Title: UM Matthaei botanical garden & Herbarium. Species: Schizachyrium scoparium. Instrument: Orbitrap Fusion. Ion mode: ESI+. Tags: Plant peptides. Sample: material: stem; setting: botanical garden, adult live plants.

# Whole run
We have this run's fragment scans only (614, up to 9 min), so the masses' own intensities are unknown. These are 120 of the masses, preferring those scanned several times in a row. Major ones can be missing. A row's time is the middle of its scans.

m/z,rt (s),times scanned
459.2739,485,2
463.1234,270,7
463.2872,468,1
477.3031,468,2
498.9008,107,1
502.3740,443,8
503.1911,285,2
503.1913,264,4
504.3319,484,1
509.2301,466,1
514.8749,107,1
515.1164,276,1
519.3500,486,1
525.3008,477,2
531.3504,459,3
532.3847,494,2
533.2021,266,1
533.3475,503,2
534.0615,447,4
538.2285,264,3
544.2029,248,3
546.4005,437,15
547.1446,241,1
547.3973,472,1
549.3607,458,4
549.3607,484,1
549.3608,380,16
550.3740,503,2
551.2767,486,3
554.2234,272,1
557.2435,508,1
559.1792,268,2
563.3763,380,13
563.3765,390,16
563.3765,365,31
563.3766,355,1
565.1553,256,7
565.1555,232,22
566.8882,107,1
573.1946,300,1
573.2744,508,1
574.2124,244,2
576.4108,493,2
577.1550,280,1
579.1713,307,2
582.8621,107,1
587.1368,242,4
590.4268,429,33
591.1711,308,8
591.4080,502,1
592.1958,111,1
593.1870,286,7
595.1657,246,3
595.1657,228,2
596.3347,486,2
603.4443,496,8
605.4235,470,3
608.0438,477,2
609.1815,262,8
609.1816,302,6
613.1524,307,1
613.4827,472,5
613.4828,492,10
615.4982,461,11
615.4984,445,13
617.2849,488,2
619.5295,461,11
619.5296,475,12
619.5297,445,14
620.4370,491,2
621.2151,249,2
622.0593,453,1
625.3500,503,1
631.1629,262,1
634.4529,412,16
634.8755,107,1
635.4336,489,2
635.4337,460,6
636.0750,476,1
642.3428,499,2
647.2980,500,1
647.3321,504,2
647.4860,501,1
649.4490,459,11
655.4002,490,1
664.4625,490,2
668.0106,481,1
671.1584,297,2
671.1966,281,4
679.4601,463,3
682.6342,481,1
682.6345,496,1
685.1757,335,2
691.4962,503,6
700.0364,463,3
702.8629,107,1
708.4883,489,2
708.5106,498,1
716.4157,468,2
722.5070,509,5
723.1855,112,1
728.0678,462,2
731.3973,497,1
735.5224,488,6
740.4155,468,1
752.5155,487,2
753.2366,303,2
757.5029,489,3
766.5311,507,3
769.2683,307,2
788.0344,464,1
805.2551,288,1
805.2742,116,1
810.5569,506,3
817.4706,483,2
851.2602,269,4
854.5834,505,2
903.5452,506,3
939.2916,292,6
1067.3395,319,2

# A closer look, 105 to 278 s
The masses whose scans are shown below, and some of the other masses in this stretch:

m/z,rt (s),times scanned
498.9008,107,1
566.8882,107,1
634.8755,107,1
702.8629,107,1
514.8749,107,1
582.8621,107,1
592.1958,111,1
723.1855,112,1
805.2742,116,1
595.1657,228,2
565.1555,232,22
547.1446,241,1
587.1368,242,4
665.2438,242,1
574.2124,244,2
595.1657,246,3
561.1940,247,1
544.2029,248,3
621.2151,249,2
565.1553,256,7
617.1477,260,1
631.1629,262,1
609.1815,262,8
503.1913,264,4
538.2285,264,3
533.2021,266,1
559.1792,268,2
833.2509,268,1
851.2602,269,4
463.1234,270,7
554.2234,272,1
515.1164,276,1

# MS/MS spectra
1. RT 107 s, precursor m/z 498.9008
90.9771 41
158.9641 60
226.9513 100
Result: Likely salt cluster ion.

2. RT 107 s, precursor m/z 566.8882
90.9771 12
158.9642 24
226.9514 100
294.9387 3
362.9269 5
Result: Likely salt cluster ion.

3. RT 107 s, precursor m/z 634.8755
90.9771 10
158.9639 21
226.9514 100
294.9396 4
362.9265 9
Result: Likely salt cluster ion.

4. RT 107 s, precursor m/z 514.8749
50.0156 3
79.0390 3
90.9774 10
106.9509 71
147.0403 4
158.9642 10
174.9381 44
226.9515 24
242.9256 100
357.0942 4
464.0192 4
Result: Likely inorganic or metal-containing ion.

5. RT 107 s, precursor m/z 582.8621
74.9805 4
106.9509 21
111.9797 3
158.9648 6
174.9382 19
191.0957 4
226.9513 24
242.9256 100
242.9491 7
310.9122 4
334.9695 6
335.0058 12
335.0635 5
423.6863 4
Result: Likely inorganic or metal-containing ion.

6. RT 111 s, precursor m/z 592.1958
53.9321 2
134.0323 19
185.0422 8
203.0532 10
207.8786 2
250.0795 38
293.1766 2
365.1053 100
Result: Candidate ion formulas, none certain: C27H34N3O10S+, score 0.10.

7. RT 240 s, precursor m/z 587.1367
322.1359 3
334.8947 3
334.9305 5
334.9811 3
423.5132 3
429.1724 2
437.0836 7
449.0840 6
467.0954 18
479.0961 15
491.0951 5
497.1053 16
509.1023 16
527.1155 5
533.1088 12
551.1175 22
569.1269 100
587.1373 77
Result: Losses from the precursor: H2O to 569.1269, 2 H2O to 551.1175. Tentatively Schaftoside, O=c1cc(-c2ccc(O)cc2)oc2c(C3OCC(O)C(O)C3O)c(O)c(C3OC(CO)C(O)C(O)C3O)c(O)c12 (C26H28O14, [M+Na]+).
Candidates for C26H28O14 [M+Na]+, with the chance of each:
  Schaftoside, O=c1cc(-c2ccc(O)cc2)oc2c(C3OCC(O)C(O)C3O)c(O)c(C3OC(CO)C(O)C(O)C3O)c(O)c12: 62%
  Isoschaftoside, O=c1cc(-c2ccc(O)cc2)oc2c(C3OC(CO)C(O)C(O)C3O)c(O)c(C3OCC(O)C(O)C3O)c(O)c12: 11%
  COc1ccc(-c2cc(=O)c3c(O)c(C4OCC(O)C(O)C4O)c(O)c(C4OCC(O)C(O)C4O)c3o2)cc1O: 3%
  not listed: 24%

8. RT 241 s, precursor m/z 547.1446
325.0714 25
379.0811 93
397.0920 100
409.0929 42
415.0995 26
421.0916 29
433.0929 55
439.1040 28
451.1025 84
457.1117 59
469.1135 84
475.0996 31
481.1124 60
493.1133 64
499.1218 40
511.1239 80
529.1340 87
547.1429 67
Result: Losses from the precursor: H2O to 529.1340, 2 H2O to 511.1239, 3 H2O to 493.1133. [M+H-H2O]+ of C26H28O14; probably Isoschaftoside, O=c1cc(-c2ccc(O)cc2)oc2c(C3OC(CO)C(O)C(O)C3O)c(O)c(C3OCC(O)C(O)C3O)c(O)c12 or a near isomer.

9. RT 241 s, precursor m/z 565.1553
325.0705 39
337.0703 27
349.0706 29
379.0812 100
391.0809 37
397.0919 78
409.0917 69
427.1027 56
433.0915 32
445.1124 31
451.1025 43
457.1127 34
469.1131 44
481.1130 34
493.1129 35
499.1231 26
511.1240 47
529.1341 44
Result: Losses from the precursor: 2 H2O to 529.1341, 3 H2O to 511.1240. The ion is C26H29O14+.

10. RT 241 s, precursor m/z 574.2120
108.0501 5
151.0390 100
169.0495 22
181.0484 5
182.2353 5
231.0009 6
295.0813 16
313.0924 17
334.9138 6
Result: Likely formula C25H32O14 ([M+NH4]+, ion C25H36NO14+).

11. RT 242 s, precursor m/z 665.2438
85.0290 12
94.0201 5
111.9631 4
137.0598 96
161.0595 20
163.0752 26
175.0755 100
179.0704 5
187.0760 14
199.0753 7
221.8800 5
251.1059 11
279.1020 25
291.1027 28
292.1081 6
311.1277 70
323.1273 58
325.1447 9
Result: Tentatively COc1cc(C2Oc3c(OC)cc(C=CCOC4OC(CO)C(O)C(O)C4O)cc3C2CO)ccc1OC1OC(CO)C(O)C(O)C1O or a related isomer (C32H42O16, [M+H-H2O]+).

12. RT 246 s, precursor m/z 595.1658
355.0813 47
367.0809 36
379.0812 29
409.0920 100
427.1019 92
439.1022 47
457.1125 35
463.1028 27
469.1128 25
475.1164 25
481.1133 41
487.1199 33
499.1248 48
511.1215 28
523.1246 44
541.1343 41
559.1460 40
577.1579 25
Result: Losses from the precursor: H2O to 577.1579, 2 H2O to 559.1460, 3 H2O to 541.1343. The ion is C27H31O15+.

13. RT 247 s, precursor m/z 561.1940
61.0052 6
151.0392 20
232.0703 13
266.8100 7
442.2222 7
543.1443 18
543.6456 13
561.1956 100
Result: The ion is C26H34NaO12+. A better scan would help confirm this.

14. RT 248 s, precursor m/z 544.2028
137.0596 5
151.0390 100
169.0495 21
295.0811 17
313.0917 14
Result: Likely formula C24H30O13 ([M+NH4]+, ion C24H34NO13+). Likely class: Tannins.
Candidates for C24H30O13 [M+NH4]+, with the chance of each:
  COc1cc(C(=O)OCC2OC(Oc3ccc(C(O)C(O)CO)cc3OC)C(O)C(O)C2O)ccc1O (in silico): 13%
  COc1cc(C(=O)OCC2OC(OC(CO)C(O)c3ccc(O)c(OC)c3)C(O)C(O)C2O)ccc1O (in silico): 8%
  COc1cc(C(=O)OCC2OC(OCC(O)C(O)c3ccc(O)c(OC)c3)C(O)C(O)C2O)ccc1O: 5%
  COc1cc(C(=O)OCC2OC(OC34CC5C6(O)CC3(C)OC(O6)C54CO)C(O)C(O)C2O)ccc1O: 3%
  not listed: 71%

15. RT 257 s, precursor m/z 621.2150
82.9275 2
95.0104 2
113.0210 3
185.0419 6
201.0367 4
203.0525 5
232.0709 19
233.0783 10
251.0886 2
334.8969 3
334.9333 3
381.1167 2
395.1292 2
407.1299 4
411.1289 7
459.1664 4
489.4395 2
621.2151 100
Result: Tentatively COc1cc(C(O)C(COC2OC(CO)C(O)C(O)C2O)Oc2c(OC)cc(C=CCO)cc2OC)cc(OC)c1O or a related isomer (C28H38O14, [M+Na]+).
Candidates for C28H38O14 [M+Na]+, with the chance of each:
  COc1cc(C(O)C(COC2OC(CO)C(O)C(O)C2O)Oc2c(OC)cc(C=CCO)cc2OC)cc(OC)c1O: 13%
  not listed: 87%

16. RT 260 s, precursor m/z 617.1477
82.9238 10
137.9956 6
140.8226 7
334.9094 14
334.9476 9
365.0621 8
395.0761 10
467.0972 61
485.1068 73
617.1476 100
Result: Losses from the precursor: C5H8O4 to 485.1068. Tentatively 2''-O-arabinopyranosylisoscoparin, COc1cc(-c2cc(=O)c3c(O)c(C4OC(CO)C(O)C(O)C4OC4OCC(O)C(O)C4O)c(O)cc3o2)ccc1O or a related isomer (C27H30O15, [M+Na]+). Likely class: Flavonoids.

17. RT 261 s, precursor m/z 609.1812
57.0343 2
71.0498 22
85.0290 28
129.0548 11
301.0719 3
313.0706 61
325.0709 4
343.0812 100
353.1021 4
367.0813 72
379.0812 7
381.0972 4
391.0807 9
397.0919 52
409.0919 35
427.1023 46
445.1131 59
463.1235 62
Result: Losses from the precursor: C6H10O4 to 463.1235. Tentatively COc1cc(-c2cc(=O)c3c(O)c(C4OC(CO)C(O)C(O)C4OC4OC(C)C(O)C(O)C4O)c(O)cc3o2)ccc1O or a related isomer (C28H32O15, [M+H]+).

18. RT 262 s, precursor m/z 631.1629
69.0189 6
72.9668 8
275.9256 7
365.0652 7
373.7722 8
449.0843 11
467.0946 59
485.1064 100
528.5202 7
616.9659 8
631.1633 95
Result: Comes out with scan 17, and the two masses fit one molecule, C28H32O15, as [M+H]+ there and [M+Na]+ here. Losses from the precursor: C6H10O4 to 485.1064. Tentatively COc1cc(-c2cc(=O)c3c(O)c(C4OC(CO)C(O)C(O)C4OC4OC(C)C(O)C(O)C4O)c(O)cc3o2)ccc1O or a related isomer (C28H32O15, [M+Na]+). Likely class: Flavonoids.

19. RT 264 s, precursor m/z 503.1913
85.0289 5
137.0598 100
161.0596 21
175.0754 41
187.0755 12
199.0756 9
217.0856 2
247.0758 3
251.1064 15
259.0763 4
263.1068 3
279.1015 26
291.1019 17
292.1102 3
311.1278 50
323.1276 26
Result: The ion is C26H31O10+.

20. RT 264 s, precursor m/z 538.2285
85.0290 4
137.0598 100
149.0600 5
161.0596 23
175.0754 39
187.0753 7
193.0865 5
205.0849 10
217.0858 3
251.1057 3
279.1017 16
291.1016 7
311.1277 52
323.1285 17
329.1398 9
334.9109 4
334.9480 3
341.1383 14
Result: Tentatively COc1cc(C2Oc3c(OC)cc(C=CCO)cc3C2COC2OC(CO)C(O)C(O)C2O)ccc1O or a related isomer (C26H32O11, [M+NH4]+). Likely class: 2-arylbenzofuran flavonoids.

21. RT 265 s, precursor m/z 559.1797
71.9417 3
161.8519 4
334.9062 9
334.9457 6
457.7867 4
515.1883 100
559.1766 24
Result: Tentative composition C26H32NaO12+.

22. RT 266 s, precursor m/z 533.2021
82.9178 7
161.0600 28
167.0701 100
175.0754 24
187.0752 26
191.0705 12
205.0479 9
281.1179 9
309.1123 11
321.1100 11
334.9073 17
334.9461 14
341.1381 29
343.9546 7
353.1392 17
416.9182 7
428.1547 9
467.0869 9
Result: The ion is C27H33O11+.

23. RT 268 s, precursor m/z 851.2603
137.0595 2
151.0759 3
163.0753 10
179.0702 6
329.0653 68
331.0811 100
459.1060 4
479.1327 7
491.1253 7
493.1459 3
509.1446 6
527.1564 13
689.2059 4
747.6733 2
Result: Losses from the precursor: C12H20O10 to 527.1564. Likely formula C39H46O21 ([M+H]+, ion C39H47O21+).

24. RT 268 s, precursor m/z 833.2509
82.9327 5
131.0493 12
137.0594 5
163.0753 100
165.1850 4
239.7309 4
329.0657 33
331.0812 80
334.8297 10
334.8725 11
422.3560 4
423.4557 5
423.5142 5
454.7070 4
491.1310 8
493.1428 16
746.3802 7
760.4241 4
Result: Tentative composition C39H45O20+. Another ion of the same compound would help confirm this.

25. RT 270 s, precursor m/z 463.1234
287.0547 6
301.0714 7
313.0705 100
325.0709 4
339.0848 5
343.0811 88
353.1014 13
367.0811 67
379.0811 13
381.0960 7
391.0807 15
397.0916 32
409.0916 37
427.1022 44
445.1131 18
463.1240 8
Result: The ion is C22H23O11+.

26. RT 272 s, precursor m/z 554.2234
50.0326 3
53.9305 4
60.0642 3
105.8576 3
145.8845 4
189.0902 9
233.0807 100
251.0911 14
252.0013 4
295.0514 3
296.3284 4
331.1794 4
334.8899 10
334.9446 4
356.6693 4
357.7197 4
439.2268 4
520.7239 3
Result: Likely formula C26H32O12 ([M+NH4]+, ion C26H36NO12+).
Candidates for C26H32O12 [M+NH4]+, with the chance of each:
  COc1cc(C(c2ccc(OC3OC(CO)C(O)C(O)C3O)c(OC)c2)C2COC(=O)C2CO)ccc1O: 8%
  COc1cc(C(c2ccc(O)c(OC)c2)C2COC(=O)C2COC2OC(CO)C(O)C(O)C2O)ccc1O: 4%
  not listed: 88%

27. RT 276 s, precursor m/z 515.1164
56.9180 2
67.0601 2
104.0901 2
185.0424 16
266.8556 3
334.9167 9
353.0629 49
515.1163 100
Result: The ion is C23H24NaO12+.
Candidates for C23H24O12 [M+Na]+, with the chance of each:
  COc1c(OC2OC(CO)C(O)C(O)C2O)cc2c(c1O)C(=O)c1c(cc(C)c(O)c1OC)C2=O: 15%
  COc1c(C2COc3cc(OC4OC(CO)C(O)C(O)C4O)cc(O)c3C2=O)ccc2c1OCO2: 5%
  not listed: 80%

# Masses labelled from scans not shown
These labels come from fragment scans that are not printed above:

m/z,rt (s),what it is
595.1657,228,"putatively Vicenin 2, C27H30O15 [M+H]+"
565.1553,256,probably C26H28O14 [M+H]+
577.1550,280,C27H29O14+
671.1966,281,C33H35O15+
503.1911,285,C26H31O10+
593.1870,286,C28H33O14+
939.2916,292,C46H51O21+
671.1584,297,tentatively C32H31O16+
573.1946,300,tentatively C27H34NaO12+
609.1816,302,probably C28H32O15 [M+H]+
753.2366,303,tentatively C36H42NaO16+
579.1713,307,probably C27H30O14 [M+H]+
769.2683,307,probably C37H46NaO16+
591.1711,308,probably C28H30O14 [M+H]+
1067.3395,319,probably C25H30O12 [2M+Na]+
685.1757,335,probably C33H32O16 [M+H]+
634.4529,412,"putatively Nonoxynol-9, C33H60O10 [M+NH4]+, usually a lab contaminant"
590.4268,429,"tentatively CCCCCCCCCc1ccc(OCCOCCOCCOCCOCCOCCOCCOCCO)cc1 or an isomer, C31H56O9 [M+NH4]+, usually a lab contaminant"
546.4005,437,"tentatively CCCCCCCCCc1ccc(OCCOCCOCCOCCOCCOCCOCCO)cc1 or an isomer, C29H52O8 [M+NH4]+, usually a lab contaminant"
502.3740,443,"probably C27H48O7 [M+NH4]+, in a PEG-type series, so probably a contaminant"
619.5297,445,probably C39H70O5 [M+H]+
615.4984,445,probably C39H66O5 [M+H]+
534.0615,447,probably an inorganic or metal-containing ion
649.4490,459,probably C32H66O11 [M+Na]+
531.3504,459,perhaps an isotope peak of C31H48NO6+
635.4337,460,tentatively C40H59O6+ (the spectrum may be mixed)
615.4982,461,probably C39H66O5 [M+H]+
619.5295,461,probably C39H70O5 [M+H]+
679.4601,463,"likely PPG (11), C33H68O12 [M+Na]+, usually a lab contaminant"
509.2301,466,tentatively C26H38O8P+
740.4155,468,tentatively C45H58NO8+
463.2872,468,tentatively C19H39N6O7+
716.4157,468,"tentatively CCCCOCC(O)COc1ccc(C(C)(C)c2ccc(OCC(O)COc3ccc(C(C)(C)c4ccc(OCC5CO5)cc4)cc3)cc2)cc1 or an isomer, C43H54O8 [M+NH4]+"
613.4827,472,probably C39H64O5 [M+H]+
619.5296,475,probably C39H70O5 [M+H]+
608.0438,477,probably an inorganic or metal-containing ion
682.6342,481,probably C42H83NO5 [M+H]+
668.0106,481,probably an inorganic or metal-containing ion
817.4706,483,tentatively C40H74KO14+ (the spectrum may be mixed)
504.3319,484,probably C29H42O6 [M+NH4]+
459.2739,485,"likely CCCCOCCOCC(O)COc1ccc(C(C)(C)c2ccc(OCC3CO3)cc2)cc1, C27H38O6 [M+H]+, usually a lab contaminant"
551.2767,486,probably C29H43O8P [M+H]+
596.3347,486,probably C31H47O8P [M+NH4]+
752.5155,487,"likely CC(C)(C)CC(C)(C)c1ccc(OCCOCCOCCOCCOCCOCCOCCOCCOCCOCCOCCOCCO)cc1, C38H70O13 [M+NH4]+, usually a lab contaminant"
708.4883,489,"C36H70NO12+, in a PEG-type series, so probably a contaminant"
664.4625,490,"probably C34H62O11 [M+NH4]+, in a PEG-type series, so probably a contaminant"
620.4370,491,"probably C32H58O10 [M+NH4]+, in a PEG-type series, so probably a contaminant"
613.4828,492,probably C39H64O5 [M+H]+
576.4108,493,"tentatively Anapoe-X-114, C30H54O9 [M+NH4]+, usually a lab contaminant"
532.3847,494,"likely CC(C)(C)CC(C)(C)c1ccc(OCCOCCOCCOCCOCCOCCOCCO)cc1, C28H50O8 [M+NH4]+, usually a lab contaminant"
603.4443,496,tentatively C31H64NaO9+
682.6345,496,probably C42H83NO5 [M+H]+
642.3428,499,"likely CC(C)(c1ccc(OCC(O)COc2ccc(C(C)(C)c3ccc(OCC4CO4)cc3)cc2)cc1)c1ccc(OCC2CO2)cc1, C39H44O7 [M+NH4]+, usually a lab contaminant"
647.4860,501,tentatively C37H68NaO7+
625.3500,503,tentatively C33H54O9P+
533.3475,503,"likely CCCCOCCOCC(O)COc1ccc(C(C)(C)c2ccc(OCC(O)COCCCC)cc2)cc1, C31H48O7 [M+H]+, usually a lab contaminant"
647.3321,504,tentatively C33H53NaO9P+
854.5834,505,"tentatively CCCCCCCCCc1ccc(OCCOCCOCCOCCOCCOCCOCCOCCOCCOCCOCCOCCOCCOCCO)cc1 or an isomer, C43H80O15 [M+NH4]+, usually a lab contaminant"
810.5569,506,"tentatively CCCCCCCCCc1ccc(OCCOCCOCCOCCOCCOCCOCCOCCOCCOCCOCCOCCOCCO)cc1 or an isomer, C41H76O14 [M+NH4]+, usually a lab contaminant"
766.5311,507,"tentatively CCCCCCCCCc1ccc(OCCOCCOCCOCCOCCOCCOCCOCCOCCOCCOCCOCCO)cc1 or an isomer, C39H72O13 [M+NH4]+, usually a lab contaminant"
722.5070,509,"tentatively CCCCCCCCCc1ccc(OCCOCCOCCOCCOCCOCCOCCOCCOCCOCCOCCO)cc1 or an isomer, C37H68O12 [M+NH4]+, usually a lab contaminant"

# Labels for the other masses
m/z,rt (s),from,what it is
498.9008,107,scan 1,probably a salt cluster ion
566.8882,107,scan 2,probably a salt cluster ion
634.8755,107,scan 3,probably a salt cluster ion
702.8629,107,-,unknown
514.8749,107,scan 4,probably an inorganic or metal-containing ion
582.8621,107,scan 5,probably an inorganic or metal-containing ion
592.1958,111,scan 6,unknown
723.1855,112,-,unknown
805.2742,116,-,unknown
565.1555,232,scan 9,C26H29O14+
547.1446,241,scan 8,"likely Isoschaftoside or an isomer, C26H28O14 [M+H-H2O]+"
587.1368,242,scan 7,"tentatively Schaftoside, C26H28O14 [M+Na]+"
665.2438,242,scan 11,"tentatively COc1cc(C2Oc3c(OC)cc(C=CCOC4OC(CO)C(O)C(O)C4O)cc3C2CO)ccc1OC1OC(CO)C(O)C(O)C1O or an isomer, C32H42O16 [M+H-H2O]+"
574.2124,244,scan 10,probably C25H32O14 [M+NH4]+
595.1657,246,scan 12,C27H31O15+
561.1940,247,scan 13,probably C26H34NaO12+
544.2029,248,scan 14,probably C24H30O13 [M+NH4]+
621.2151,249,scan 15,"tentatively COc1cc(C(O)C(COC2OC(CO)C(O)C(O)C2O)Oc2c(OC)cc(C=CCO)cc2OC)cc(OC)c1O or an isomer, C28H38O14 [M+Na]+"
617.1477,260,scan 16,"tentatively 2''-O-arabinopyranosylisoscoparin or an isomer, C27H30O15 [M+Na]+"
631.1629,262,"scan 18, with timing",probably [M+Na]+ of the molecule that gives 609.1815 (C28H32O15)
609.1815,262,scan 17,"tentatively COc1cc(-c2cc(=O)c3c(O)c(C4OC(CO)C(O)C(O)C4OC4OC(C)C(O)C(O)C4O)c(O)cc3o2)ccc1O or an isomer, C28H32O15 [M+H]+"
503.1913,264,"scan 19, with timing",probably [M+H-H2O]+ of the molecule that gives 538.2285 (C26H32O11)
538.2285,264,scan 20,"tentatively COc1cc(C2Oc3c(OC)cc(C=CCO)cc3C2COC2OC(CO)C(O)C(O)C2O)ccc1O or an isomer, C26H32O11 [M+NH4]+"
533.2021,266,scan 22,C27H33O11+
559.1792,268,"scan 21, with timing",probably [M+Na]+ of the molecule that gives 554.2234 (C26H32O12)
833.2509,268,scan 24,tentatively C39H45O20+
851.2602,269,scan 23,probably C39H46O21 [M+H]+
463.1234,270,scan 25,C22H23O11+
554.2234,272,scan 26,probably C26H32O12 [M+NH4]+
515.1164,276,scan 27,C23H24NaO12+
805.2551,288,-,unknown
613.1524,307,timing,probably [M+Na]+ of the molecule that gives 591.1711 (C28H30O14)
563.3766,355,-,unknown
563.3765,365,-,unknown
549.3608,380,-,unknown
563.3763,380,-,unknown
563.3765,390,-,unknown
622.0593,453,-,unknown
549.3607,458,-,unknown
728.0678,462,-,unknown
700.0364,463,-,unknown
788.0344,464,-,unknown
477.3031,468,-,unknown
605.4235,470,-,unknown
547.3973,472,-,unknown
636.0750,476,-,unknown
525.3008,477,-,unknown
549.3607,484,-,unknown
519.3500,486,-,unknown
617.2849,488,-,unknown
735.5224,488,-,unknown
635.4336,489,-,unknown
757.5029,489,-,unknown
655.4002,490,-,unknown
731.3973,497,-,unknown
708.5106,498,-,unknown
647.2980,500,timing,"probably [M+Na]+ of the molecule that gives 642.3428 (C39H44O7), usually a lab contaminant"
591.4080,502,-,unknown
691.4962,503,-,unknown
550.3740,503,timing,"probably [M+NH4]+ of the molecule that gives 533.3475 (C31H48O7), usually a lab contaminant"
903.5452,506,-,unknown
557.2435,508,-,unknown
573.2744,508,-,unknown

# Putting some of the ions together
- At 262 s, 2 masses probably come from one molecule, tentatively COc1cc(-c2cc(=O)c3c(O)c(C4OC(CO)C(O)C(O)C4OC4OC(C)C(O)C(O)C4O)c(O)cc3o2)ccc1O or an isomer (C28H32O15): 609.1815 [M+H]+ and 631.1629 [M+Na]+.
- At 264 s, 2 masses probably come from one molecule, tentatively COc1cc(C2Oc3c(OC)cc(C=CCO)cc3C2COC2OC(CO)C(O)C(O)C2O)ccc1O or an isomer (C26H32O11): 538.2285 [M+NH4]+ and 503.1913 [M+H-H2O]+.
- At 272 s, 2 masses probably come from one molecule, C26H32O12: 554.2234 [M+NH4]+ and 559.1792 [M+Na]+.
- At 308 s, 2 masses probably come from one molecule, C28H30O14: 591.1711 [M+H]+ and 613.1524 [M+Na]+.
- At 499 s, 2 masses probably come from one molecule, likely CC(C)(c1ccc(OCC(O)COc2ccc(C(C)(C)c3ccc(OCC4CO4)cc3)cc2)cc1)c1ccc(OCC2CO2)cc1 (C39H44O7), usually a lab contaminant: 642.3428 [M+NH4]+ and 647.2980 [M+Na]+.
- At 503 s, 2 masses probably come from one molecule, likely CCCCOCCOCC(O)COc1ccc(C(C)(C)c2ccc(OCC(O)COCCCC)cc2)cc1 (C31H48O7), usually a lab contaminant: 533.3475 [M+H]+ and 550.3740 [M+NH4]+.